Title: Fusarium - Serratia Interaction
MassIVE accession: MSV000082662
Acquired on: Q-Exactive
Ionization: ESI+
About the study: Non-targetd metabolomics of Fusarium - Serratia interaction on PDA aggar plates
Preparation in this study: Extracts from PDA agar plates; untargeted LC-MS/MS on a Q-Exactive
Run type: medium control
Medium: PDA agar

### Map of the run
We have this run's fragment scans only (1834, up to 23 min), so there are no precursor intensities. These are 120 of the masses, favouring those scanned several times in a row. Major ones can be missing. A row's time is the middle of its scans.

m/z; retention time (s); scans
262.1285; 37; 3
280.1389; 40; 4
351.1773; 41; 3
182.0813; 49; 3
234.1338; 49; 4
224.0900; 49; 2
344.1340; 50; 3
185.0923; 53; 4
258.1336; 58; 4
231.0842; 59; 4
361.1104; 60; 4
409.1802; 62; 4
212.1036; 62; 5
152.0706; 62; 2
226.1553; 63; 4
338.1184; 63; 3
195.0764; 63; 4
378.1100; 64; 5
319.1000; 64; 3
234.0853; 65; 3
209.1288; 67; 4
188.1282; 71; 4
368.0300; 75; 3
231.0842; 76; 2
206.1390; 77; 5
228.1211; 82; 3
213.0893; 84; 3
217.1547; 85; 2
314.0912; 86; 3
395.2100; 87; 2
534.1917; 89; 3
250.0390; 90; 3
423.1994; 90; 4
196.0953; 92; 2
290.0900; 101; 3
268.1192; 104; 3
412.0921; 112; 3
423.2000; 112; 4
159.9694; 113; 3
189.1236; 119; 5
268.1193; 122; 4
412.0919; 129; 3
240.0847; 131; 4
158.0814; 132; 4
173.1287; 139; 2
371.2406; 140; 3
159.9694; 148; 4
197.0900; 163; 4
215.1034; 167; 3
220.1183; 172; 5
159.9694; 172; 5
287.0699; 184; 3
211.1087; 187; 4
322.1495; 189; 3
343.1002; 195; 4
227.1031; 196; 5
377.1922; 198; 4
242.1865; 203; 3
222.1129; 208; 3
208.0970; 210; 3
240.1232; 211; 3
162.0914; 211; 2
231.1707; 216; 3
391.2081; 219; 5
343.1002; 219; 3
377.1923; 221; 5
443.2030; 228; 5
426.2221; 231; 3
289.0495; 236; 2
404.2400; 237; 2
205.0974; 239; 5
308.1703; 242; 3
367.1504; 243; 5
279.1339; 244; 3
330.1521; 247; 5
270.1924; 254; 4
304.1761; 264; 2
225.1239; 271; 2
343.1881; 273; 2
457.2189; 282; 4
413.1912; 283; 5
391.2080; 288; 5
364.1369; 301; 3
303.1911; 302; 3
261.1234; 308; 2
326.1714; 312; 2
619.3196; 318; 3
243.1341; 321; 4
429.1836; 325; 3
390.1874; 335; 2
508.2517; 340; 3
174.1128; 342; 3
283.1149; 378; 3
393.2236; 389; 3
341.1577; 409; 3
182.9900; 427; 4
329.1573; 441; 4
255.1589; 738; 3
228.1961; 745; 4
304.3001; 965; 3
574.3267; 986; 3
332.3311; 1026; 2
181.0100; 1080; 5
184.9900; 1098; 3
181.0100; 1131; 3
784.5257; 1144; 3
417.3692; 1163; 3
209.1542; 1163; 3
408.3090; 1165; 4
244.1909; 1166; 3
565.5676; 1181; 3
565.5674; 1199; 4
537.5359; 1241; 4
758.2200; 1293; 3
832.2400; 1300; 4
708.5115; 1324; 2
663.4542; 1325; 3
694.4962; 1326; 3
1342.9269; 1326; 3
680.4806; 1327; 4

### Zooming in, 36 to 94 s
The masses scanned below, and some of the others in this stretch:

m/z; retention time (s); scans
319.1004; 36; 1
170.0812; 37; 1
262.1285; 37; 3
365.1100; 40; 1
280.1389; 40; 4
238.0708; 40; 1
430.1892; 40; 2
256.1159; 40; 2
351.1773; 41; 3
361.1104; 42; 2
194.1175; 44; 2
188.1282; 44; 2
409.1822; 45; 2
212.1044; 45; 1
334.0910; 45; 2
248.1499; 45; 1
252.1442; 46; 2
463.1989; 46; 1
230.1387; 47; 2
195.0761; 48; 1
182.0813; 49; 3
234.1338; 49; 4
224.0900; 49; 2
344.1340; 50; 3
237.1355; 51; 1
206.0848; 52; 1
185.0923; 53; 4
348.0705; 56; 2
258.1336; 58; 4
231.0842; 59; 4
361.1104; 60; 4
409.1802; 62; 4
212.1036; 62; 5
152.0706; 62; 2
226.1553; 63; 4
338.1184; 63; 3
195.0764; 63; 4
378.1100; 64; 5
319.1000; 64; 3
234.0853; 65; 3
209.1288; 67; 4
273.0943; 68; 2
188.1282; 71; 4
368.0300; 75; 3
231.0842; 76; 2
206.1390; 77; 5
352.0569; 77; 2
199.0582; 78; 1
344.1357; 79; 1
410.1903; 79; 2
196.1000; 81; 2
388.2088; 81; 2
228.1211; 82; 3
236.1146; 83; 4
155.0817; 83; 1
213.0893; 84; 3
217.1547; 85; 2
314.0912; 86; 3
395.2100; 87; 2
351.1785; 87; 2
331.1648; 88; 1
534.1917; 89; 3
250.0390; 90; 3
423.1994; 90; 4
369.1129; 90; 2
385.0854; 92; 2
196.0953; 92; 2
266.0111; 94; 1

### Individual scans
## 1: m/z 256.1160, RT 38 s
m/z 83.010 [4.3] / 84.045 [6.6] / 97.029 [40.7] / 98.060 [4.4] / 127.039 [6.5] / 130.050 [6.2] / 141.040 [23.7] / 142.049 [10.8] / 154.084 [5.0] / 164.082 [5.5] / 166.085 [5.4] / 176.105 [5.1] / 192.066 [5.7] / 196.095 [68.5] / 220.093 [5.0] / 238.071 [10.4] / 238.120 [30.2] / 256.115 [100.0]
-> Tentatively CC(C)CC(NC(C(=O)O)C(C)O)C(=O)O or a related isomer (C10H19NO5, [M+Na]+). Class: Carboxylic acids and derivatives.
Peaks: 256.115: C10H19NNaO5+ (precursor); 196.095: C8H15NNaO3+ (loss of C2H4O2); 176.105: C9H15NNaO+ (loss of CH4O4); 166.085: C7H13NNaO2+ (loss of C3H6O3); 154.084: C6H13NNaO2+; 130.050: C5H8NO3+; 127.039: C6H7O3+; 98.060: C5H8NO+; 97.029: C5H5O2+; 84.045: C4H6NO+; 83.010: C2H4NaO2+

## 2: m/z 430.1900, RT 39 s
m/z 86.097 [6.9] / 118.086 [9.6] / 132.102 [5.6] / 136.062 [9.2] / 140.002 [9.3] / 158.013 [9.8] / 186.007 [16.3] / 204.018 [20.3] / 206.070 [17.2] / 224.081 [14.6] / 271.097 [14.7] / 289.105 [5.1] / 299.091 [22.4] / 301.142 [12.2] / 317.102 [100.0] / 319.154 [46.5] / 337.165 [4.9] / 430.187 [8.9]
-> By mass alone: 136.062 C5H6N5+, 132.102 C6H14NO2+, 118.086 C5H12NO2+, 86.097 C5H12N+.

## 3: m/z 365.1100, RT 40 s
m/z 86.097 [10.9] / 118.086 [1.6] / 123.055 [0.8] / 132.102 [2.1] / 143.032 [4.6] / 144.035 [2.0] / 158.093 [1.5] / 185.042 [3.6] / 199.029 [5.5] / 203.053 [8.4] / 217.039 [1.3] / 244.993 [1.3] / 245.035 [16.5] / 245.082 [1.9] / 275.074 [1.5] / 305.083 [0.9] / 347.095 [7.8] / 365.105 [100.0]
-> By mass alone: 158.093 C6H12N3O2+, 118.086 C5H12NO2+, 86.097 C5H12N+.

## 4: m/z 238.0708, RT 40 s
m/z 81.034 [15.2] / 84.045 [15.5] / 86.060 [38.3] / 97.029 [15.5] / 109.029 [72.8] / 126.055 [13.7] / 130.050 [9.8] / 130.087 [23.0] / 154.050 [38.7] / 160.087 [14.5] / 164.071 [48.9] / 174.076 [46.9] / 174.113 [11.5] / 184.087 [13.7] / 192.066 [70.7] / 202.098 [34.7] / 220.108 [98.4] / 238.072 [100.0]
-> The ion is C11H12NO5+.
Peaks: 238.072: C11H12NO5+ (precursor); 192.066: C10H10NO3+ (loss of CH2O2); 164.071: C9H10NO2+ (loss of C2H2O3); 154.050: C7H8NO3+ (loss of C4H4O2); 130.050: C5H8NO3+; 126.055: C6H8NO2+; 109.029: C6H5O2+; 97.029: C5H5O2+; 86.060: C4H8NO+; 84.045: C4H6NO+; 81.034: C5H5O+

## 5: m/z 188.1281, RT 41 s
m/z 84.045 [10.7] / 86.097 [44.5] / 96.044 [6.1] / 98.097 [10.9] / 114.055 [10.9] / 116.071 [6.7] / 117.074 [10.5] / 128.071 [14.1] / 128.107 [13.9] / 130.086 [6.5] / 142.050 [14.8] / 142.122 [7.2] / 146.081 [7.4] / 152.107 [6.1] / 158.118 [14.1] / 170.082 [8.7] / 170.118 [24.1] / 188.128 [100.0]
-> The ion is C9H18NO3+. May be an in-source fragment.
Peaks: 188.128: C9H18NO3+ (precursor); 170.118: C9H16NO2+ (loss of H2O); 158.118: C8H16NO2+ (loss of CH2O); 152.107: C9H14NO+ (loss of 2 H2O); 146.081: C6H12NO3+ (loss of C3H6); 142.122: C8H16NO+ (loss of CH2O2); 130.086: C6H12NO2+ (loss of C3H6O); 128.107: C7H14NO+ (loss of C2H4O2); 128.071: C6H10NO2+ (loss of C3H8O); 116.071: C5H10NO2+ (loss of C4H8O); 114.055: C5H8NO2+ (loss of C4H10O); 98.097: C6H12N+ (loss of C3H6O3); 96.044: C5H6NO+; 86.097: C5H12N+; 84.045: C4H6NO+

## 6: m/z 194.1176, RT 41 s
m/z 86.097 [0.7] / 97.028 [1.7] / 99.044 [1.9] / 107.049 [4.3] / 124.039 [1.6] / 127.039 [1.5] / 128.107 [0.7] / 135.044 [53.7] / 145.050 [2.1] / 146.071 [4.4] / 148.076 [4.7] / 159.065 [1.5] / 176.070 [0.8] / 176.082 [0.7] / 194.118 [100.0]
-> The ion is C11H16NO2+.
Peaks: 194.118: C11H16NO2+ (precursor); 148.076: C9H10NO+ (loss of C2H6O); 135.044: C8H7O2+ (loss of C3H9N); 107.049: C7H7O+ (loss of C4H9NO)

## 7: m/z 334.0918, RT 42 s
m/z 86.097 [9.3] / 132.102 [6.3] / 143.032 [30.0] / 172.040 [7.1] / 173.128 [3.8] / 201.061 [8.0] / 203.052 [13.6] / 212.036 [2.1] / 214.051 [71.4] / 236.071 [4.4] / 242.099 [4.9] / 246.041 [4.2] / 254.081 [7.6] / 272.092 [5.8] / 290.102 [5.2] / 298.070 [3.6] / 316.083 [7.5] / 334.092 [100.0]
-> Likely formula C11H21NO7S ([M+Na]+, ion C11H21NNaO7S+). Class: Carboxylic acids and derivatives.
Peaks: 334.092: C11H21NNaO7S+ (precursor); 316.083: C11H19NNaO6S+ (loss of H2O); 290.102: C10H21NNaO5S+ (loss of CO2); 272.092: C10H19NNaO4S+ (loss of CH2O3); 246.041: C7H13NNaO5S+ (loss of C4H8O2); 242.099: C9H17NNaO5+ (loss of C2H4O2S); 214.051: C7H13NNaO3S+; 203.052: C6H12NaO6+; 172.040: C5H11NNaO2S+; 143.032: C4H8NaO4+; 132.102: C6H14NO2+; 86.097: C5H12N+
Candidates for C11H21NO7S [M+Na]+, with the chance of each: CSCCC(NC(C=O)C(O)C(O)C(O)CO)C(=O)O (in silico) 12%; something else 88%

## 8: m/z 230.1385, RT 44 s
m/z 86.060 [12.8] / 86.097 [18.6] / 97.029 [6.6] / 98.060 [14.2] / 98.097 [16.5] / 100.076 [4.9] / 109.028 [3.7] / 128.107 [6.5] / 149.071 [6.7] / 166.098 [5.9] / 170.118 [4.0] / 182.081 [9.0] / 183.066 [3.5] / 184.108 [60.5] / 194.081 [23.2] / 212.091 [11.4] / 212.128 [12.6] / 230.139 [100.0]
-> Best ion formula, uncertain: C11H20NO4+. This scan alone may not settle the call.

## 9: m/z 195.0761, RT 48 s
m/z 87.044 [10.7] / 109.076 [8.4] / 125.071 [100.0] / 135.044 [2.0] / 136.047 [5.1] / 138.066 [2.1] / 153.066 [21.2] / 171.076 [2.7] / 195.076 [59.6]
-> The ion is C9H11N2O3+.
Peaks: 195.076: C9H11N2O3+ (precursor); 153.066: C7H9N2O2+ (loss of C2H2O); 125.071: C6H9N2O+ (loss of C3H2O2); 109.076: C6H9N2+ (loss of C3H2O3); 87.044: C4H7O2+

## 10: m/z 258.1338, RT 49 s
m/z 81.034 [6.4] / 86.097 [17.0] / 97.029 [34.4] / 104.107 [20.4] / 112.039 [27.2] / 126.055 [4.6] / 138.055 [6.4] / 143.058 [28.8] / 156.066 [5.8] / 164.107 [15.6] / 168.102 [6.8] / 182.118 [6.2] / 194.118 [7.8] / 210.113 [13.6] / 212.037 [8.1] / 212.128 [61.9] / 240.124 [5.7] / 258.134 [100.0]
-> The ion is C12H20NO5+. Class: Carboxylic acids and derivatives.
Peaks: 258.134: C12H20NO5+ (precursor); 240.124: C12H18NO4+ (loss of H2O); 212.128: C11H18NO3+ (loss of CH2O2); 210.113: C11H16NO3+ (loss of CH4O2); 194.118: C11H16NO2+ (loss of CH2O2 + H2O); 182.118: C10H16NO2+ (loss of C2H4O3); 168.102: C9H14NO2+ (loss of C3H6O3); 164.107: C10H14NO+ (loss of C2H6O4); 156.066: C7H10NO3+; 138.055: C7H8NO2+; 126.055: C6H8NO2+; 112.039: C5H6NO2+; 104.107: C5H14NO+; 97.029: C5H5O2+; 86.097: C5H12N+; 81.034: C5H5O+

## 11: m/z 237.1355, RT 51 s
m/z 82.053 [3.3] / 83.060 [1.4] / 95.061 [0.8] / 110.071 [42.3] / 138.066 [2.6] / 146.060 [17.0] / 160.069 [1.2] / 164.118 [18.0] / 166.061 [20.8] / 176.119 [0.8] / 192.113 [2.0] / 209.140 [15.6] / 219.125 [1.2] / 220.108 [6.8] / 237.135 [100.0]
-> The ion is C11H17N4O2+. Class: Carboxylic acids and derivatives.
Peaks: 237.135: C11H17N4O2+ (precursor); 220.108: C11H14N3O2+ (loss of NH3); 209.140: C10H17N4O+ (loss of CO); 192.113: C10H14N3O+ (loss of CH3NO); 166.061: C7H8N3O2+ (loss of C4H9N); 164.118: C9H14N3+ (loss of C2H3NO2); 146.060: C9H8NO+ (loss of C2H9N3O); 138.066: C6H8N3O+ (loss of C5H9NO); 110.071: C5H8N3+

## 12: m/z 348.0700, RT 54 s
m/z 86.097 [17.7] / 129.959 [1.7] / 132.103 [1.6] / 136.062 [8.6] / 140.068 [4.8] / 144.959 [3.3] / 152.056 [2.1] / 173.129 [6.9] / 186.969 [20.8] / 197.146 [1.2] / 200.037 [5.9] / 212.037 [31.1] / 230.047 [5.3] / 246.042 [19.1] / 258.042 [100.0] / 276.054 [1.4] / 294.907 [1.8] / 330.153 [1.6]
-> By mass alone: 136.062 C5H6N5+, 86.097 C5H12N+.

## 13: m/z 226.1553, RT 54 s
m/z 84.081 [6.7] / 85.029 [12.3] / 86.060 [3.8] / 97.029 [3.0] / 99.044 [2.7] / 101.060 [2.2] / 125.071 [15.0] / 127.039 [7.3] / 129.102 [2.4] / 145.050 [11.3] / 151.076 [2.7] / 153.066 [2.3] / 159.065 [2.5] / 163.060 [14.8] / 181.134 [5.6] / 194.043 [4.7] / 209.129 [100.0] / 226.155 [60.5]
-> Best ion formula, uncertain: C11H20N3O2+.
Peaks: 226.155: C11H20N3O2+ (precursor); 209.129: C11H17N2O2+ (loss of NH3); 181.134: C10H17N2O+ (loss of CH3NO); 125.071: C6H9N2O+; 85.029: C4H5O2+; 84.081: C5H10N+
Candidates for C11H19N3O2 [M+H]+, with the chance of each: NCCCCC1NC(=O)C2CCCN2C1=O 24%; something else 76%

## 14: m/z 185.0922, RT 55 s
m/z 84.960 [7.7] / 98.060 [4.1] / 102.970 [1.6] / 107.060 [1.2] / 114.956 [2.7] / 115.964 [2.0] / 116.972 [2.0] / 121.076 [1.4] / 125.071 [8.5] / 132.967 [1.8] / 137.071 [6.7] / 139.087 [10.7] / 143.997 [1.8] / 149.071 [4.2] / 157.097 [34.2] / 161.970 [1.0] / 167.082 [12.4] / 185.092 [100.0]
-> The ion is C8H13N2O3+.
Peaks: 185.092: C8H13N2O3+ (precursor); 167.082: C8H11N2O2+ (loss of H2O); 157.097: C7H13N2O2+ (loss of CO); 149.071: C8H9N2O+ (loss of 2 H2O); 139.087: C7H11N2O+ (loss of CH2O2); 137.071: C7H9N2O+ (loss of CH4O2); 125.071: C6H9N2O+ (loss of C2H4O2); 121.076: C7H9N2+ (loss of CH2O2 + H2O); 98.060: C5H8NO+ (loss of C3H5NO2)

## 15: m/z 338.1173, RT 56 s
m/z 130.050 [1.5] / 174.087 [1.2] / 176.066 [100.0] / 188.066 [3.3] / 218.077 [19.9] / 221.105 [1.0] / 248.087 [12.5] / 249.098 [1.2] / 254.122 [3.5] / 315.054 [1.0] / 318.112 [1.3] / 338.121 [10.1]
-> Ranked ion formulas (unconfirmed): C15H20N3O4S+, score 0.81. If right, neutral C15H19N3O4S, [M+H]+.

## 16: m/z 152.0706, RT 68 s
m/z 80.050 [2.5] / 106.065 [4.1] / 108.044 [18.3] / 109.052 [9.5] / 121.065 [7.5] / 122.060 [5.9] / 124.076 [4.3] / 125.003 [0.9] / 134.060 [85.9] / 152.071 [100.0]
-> Likely formula C8H9NO2 ([M+H]+, ion C8H10NO2+).
Peaks: 152.071: C8H10NO2+ (precursor); 134.060: C8H8NO+ (loss of H2O); 124.076: C7H10NO+ (loss of CO); 122.060: C7H8NO+ (loss of CH2O); 109.052: C6H7NO+•; 108.044: C6H6NO+ (loss of C2H4O); 106.065: C7H8N+ (loss of CH2O2)
Candidates for C8H9NO2 [M+H]+, with the chance of each: 2-(4-hydroxyanilino)acetaldehyde, O=CCNc1ccc(O)cc1 9%; 2-(2-hydroxyanilino)acetaldehyde, O=CCNc1ccccc1O 5%; something else 86%

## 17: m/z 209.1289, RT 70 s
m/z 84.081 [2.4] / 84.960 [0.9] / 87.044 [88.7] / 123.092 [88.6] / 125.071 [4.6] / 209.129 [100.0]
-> The ion is C11H17N2O2+.
Peaks: 209.129: C11H17N2O2+ (precursor); 125.071: C6H9N2O+ (loss of C5H8O); 123.092: C7H11N2+ (loss of C4H6O2); 87.044: C4H7O2+

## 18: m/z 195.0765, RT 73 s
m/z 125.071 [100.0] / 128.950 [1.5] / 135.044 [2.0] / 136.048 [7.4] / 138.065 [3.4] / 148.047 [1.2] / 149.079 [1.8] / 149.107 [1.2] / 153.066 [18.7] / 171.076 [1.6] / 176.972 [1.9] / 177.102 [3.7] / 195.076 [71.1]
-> The ion is C9H11N2O3+.
Peaks: 195.076: C9H11N2O3+ (precursor); 153.066: C7H9N2O2+ (loss of C2H2O); 125.071: C6H9N2O+ (loss of C3H2O2)

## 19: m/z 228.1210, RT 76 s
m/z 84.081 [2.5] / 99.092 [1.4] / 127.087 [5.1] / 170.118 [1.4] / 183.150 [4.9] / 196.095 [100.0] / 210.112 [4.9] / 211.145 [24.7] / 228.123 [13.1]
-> Likely formula C9H19NO4 ([M+Na]+, ion C9H19NNaO4+). Class: Carboxylic acids and derivatives. Another ion of the same compound would help confirm this.
Peaks: 228.123: C9H19NNaO4+ (precursor); 196.095: C8H15NNaO3+ (loss of CH4O)

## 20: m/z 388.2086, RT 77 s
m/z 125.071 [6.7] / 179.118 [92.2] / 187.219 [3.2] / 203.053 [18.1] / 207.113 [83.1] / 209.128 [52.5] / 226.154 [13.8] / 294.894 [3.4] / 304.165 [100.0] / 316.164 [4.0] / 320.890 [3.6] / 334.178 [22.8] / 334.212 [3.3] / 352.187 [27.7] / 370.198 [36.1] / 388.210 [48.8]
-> Likely formula C17H29N3O7 ([M+H]+, ion C17H30N3O7+). Class: Carboxylic acids and derivatives.
Peaks: 388.210: C17H30N3O7+ (precursor); 370.198: C17H28N3O6+ (loss of H2O); 352.187: C17H26N3O5+ (loss of 2 H2O); 304.165: C16H22N3O3+; 226.154: C11H20N3O2+; 209.128: C11H17N2O2+; 207.113: C11H15N2O2+; 179.118: C10H15N2O+; 125.071: C6H9N2O+
Candidates for C17H29N3O7 [M+H]+, with the chance of each: O=C(CNCCCCC1NC(=O)C2CCCN2C1=O)C(O)C(O)C(O)CO (in silico) 20%; something else 80%

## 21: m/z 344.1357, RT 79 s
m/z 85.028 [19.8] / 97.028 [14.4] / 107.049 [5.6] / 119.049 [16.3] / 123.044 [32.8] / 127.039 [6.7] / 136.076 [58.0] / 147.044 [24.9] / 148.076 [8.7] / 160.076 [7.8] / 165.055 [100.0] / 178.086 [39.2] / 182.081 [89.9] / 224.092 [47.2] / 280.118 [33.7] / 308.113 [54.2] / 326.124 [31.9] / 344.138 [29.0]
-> Likely formula C15H21NO8 ([M+H]+, ion C15H22NO8+). Class: Carboxylic acids and derivatives.
Peaks: 326.124: C15H20NO7+ (loss of H2O); 308.113: C15H18NO6+ (loss of 2 H2O); 280.118: C14H18NO5+ (loss of CH2O2 + H2O); 224.092: C11H14NO4+; 182.081: C9H12NO3+; 178.086: C10H12NO2+; 165.055: C9H9O3+; 160.076: C10H10NO+; 148.076: C9H10NO+; 147.044: C9H7O2+; 136.076: C8H10NO+; 127.039: C6H7O3+; 123.044: C7H7O2+; 119.049: C8H7O+; 107.049: C7H7O+; 97.028: C5H5O2+; 85.028: C4H5O2+
Candidates for C15H21NO8 [M+H]+, with the chance of each: O=C(O)C(Cc1ccc(O)cc1)NC1OC(CO)C(O)C(O)C1O 10%; N-Fructosyl tyrosine, O=C(O)C(Cc1ccc(O)cc1)NCC1(O)OC(CO)C(O)C1O 8%; N-(1-deoxy-fructopyranos-1-yl)-tyrosine betaine, O=C(O)C(Cc1ccc(O)cc1)NCC1(O)OCC(O)C(O)C1O 8%; O=C(O)C(Cc1ccc(O)cc1)NC1(CO)OC(CO)C(O)C1O 5%; O=CC(NC(Cc1ccc(O)cc1)C(=O)O)C(O)C(O)C(O)CO (in silico) 3%; something else 66%

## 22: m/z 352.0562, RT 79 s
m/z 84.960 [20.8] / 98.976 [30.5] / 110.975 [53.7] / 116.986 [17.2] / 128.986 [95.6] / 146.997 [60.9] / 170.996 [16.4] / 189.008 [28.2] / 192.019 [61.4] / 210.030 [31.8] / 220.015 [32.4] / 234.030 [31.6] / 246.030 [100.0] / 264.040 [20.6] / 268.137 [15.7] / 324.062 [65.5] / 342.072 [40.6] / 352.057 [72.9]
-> Precursor loses CO to 324.062, C5H8O4 to 220.015. Ranked ion formulas (unconfirmed): C10H20KNO8P+, score 0.52. If right, neutral C10H20NO8P, [M+K]+. Under C10H20KNO8P+: peaks explained: 324.062 C9H20KNO7P+, 264.040 C7H16KNO5P+, 246.030 C7H14KNO4P+, 234.030 C6H14KNO4P+, 220.015 C5H12KNO4P+, 210.030 C4H14KNO4P+, 192.019 C4H12KNO3P+, 189.008 C5H11KO3P+.

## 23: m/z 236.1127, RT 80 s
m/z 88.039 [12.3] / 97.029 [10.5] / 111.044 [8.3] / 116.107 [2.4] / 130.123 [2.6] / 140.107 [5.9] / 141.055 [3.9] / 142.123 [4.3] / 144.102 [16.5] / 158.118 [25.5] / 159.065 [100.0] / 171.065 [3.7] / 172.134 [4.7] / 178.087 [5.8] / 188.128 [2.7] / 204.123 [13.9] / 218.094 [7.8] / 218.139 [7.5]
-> The ion is C9H18NO6+. Class: Carboxylic acids and derivatives.
Peaks: 159.065: C7H11O4+ (loss of C2H7NO2); 158.118: C8H16NO2+ (loss of CH2O4); 111.044: C6H7O2+; 97.029: C5H5O2+

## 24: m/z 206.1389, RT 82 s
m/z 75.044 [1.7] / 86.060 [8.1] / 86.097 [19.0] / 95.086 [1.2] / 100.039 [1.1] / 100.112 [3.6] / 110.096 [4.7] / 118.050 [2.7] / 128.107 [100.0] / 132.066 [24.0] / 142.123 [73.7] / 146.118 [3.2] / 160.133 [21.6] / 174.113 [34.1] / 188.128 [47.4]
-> Likely formula C9H19NO4 ([M+H]+, ion C9H20NO4+). Class: Carboxylic acids and derivatives.
Peaks: 188.128: C9H18NO3+ (loss of H2O); 174.113: C8H16NO3+ (loss of CH4O); 160.133: C8H18NO2+ (loss of CH2O2); 142.123: C8H16NO+ (loss of CH2O2 + H2O); 132.066: C5H10NO3+ (loss of C4H10O); 128.107: C7H14NO+ (loss of C2H6O3); 110.096: C7H12N+; 86.097: C5H12N+; 86.060: C4H8NO+
Candidates for C9H19NO4 [M+H]+, with the chance of each: CC(C)CC(NC(C)C(O)O)C(=O)O 24%; something else 76%

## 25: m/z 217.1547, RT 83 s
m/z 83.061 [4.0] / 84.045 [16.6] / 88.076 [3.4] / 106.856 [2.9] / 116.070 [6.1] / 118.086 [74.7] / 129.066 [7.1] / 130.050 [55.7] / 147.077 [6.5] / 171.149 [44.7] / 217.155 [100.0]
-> Likely formula C10H20N2O3 ([M+H]+, ion C10H21N2O3+). Class: Carboxylic acids and derivatives.
Peaks: 217.155: C10H21N2O3+ (precursor); 171.149: C9H19N2O+ (loss of CH2O2); 147.077: C5H11N2O3+ (loss of C5H10); 130.050: C5H8NO3+ (loss of C5H13N); 129.066: C5H9N2O2+ (loss of C5H12O); 118.086: C5H12NO2+ (loss of C5H9NO); 116.070: C5H10NO2+; 88.076: C4H10NO+; 84.045: C4H6NO+; 83.061: C4H7N2+

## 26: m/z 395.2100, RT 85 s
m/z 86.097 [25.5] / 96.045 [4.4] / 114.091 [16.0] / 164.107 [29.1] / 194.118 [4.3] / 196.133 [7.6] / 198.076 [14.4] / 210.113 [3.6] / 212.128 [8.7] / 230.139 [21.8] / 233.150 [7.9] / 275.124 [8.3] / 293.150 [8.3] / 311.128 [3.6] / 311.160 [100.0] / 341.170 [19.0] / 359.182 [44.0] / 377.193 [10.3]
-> By mass alone: 164.107 C10H14NO+, 114.091 C6H12NO+, 86.097 C5H12N+.

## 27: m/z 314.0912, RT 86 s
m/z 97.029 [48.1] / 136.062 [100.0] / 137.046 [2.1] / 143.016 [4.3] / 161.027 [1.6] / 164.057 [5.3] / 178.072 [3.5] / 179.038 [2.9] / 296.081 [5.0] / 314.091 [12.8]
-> C11H15N5O4S, seen as [M+H]+. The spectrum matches 5'-Deoxy-5'-(methylsulfinyl)adenosine, CS(=O)CC1OC(n2cnc3c(N)ncnc32)C(O)C1O (MSI level 2).
Peaks: 314.091: C11H16N5O4S+ (precursor); 178.072: C7H8N5O+; 164.057: C6H6N5O+; 143.016: C6H7O2S+; 136.062: C5H6N5+ protonated adenine; 97.029: C5H5O2+

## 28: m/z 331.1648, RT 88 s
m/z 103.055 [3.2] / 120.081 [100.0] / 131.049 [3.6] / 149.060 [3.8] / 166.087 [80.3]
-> The ion is C18H23N2O4+. Class: Carboxylic acids and derivatives.
Peaks: 166.087: C9H12NO2+; 120.081: C8H10N+

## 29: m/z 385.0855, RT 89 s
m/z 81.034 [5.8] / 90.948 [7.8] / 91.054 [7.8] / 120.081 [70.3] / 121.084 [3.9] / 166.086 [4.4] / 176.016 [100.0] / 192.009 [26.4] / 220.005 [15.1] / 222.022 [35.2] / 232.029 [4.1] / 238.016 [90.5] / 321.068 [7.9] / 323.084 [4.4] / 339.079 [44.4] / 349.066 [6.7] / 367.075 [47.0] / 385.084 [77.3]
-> Ion C19H17N2O5S+; neutral C19H16N2O5S, RDBE 13; structure open.
Peaks: 385.084: C19H17N2O5S+ (precursor); 367.075: C19H15N2O4S+ (loss of H2O); 339.079: C18H15N2O3S+ (loss of CH2O2); 323.084: C18H15N2O2S+ (loss of CH2O3); 321.068: C18H13N2O2S+ (loss of CH2O2 + H2O); 238.016: C10H8NO4S+; 222.022: C10H8NO3S+; 220.005: C10H6NO3S+; 176.016: C9H6NOS+; 166.086: C9H12NO2+; 120.081: C8H10N+; 91.054: C7H7+; 81.034: C5H5O+

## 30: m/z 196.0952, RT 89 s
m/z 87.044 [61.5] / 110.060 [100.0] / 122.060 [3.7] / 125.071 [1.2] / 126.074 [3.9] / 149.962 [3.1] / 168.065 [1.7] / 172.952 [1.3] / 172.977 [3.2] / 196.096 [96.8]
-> Likely formula C10H13NO3 ([M+H]+, ion C10H14NO3+).
Peaks: 196.096: C10H14NO3+ (precursor); 110.060: C6H8NO+ (loss of C4H6O2); 87.044: C4H7O2+

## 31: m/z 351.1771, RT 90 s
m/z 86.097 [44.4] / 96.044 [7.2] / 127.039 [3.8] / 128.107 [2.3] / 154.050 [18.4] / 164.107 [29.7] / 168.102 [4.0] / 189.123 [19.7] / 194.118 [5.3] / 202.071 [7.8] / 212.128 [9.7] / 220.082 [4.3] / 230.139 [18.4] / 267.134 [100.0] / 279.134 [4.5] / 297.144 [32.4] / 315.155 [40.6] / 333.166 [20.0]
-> Likely formula C14H26N2O8 ([M+H]+, ion C14H27N2O8+). Class: Carboxylic acids and derivatives.
Peaks: 333.166: C14H25N2O7+ (loss of H2O); 315.155: C14H23N2O6+ (loss of 2 H2O); 297.144: C14H21N2O5+ (loss of 3 H2O); 279.134: C14H19N2O4+; 267.134: C13H19N2O4+; 230.139: C11H20NO4+; 220.082: C8H14NO6+; 212.128: C11H18NO3+; 202.071: C8H12NO5+; 194.118: C11H16NO2+; 189.123: C8H17N2O3+; 164.107: C10H14NO+; 154.050: C7H8NO3+; 96.044: C5H6NO+; 86.097: C5H12N+
Candidates for C14H26N2O8 [M+H]+, with the chance of each: CC(C)CC(NCC(=O)C(O)C(O)C(O)CO)C(=O)NCC(=O)O (in silico) 10%; CC(C)CC(NC(C=O)C(O)C(O)C(O)CO)C(=O)NCC(=O)O (in silico) 3%; something else 87%

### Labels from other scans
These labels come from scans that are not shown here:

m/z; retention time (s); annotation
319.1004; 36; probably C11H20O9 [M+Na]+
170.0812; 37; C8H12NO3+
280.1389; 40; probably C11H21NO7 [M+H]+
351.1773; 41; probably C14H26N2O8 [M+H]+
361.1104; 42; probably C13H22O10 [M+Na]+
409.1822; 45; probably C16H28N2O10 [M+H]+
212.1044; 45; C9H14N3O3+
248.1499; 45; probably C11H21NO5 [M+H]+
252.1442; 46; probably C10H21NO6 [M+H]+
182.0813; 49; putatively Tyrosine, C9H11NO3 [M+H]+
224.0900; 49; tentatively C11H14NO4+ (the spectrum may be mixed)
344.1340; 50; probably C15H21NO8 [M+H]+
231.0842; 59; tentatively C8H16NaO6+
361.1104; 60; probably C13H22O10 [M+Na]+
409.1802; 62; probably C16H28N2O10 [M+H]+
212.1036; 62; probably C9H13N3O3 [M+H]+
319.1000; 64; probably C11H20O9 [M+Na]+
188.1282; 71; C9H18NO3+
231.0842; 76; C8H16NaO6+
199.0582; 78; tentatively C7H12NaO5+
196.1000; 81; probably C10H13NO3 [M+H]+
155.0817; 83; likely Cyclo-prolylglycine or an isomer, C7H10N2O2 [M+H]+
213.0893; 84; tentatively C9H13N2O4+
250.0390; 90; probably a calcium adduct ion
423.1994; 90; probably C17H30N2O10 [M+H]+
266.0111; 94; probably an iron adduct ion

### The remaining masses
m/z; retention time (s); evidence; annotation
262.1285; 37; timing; probably [M+H-H2O]+ of the molecule that gives 280.1389 (C11H21NO7)
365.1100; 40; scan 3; unknown
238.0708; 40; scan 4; C11H12NO5+
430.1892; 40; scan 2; unknown
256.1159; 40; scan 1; tentatively CC(C)CC(NC(C(=O)O)C(C)O)C(=O)O or an isomer, C10H19NO5 [M+Na]+
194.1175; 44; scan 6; C11H16NO2+
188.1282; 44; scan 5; C9H18NO3+
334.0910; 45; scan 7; probably C11H21NO7S [M+Na]+
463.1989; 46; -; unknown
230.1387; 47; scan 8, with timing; probably [M+H-H2O]+ of the molecule that gives 248.1499 (C11H21NO5)
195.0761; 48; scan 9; C9H11N2O3+
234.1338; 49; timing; probably [M+H-H2O]+ of the molecule that gives 252.1442 (C10H21NO6)
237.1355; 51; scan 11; C11H17N4O2+
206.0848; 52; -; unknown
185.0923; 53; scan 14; C8H13N2O3+
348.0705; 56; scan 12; unknown
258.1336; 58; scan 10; C12H20NO5+
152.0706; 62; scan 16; probably C8H9NO2 [M+H]+
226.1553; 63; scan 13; tentatively C11H20N3O2+
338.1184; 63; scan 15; unknown
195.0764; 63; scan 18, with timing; probably [M+H-NH3]+ of the molecule that gives 212.1036 (C9H13N3O3)
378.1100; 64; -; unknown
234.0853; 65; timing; probably [M+Na]+ of the molecule that gives 212.1036 (C9H13N3O3)
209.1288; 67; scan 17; C11H17N2O2+
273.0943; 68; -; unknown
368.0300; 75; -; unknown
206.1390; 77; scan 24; probably C9H19NO4 [M+H]+
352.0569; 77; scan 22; unknown
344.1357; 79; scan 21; probably C15H21NO8 [M+H]+
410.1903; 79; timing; probably [M+Na]+ of the molecule that gives 388.2088 (C17H29N3O7)
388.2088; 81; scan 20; probably C17H29N3O7 [M+H]+
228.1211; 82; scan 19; probably C9H19NO4 [M+Na]+
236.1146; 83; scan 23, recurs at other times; C9H18NO6+ (perhaps background, or a peak's tail)
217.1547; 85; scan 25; probably C10H20N2O3 [M+H]+
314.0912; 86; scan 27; putatively 5'-Deoxy-5'-(methylsulfinyl)adenosine, C11H15N5O4S [M+H]+
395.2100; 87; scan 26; unknown
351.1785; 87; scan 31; probably C14H26N2O8 [M+H]+
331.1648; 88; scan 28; C18H23N2O4+
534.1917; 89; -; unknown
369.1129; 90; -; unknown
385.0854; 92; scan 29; C19H17N2O5S+
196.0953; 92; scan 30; probably C10H13NO3 [M+H]+

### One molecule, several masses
- At 40 s, 2 masses probably come from one molecule, C11H21NO7: 280.1389 [M+H]+ and 262.1285 [M+H-H2O]+.
- At 45 s, 2 masses probably come from one molecule, C11H21NO5: 248.1499 [M+H]+ and 230.1387 [M+H-H2O]+.
- At 46 s, 2 masses probably come from one molecule, C10H21NO6: 252.1442 [M+H]+ and 234.1338 [M+H-H2O]+.
- At 62 s, 3 masses probably come from one molecule, C9H13N3O3: 212.1036 [M+H]+, 234.0853 [M+Na]+ and 195.0764 [M+H-NH3]+.
- At 81 s, 2 masses probably come from one molecule, C17H29N3O7: 388.2088 [M+H]+ and 410.1903 [M+Na]+.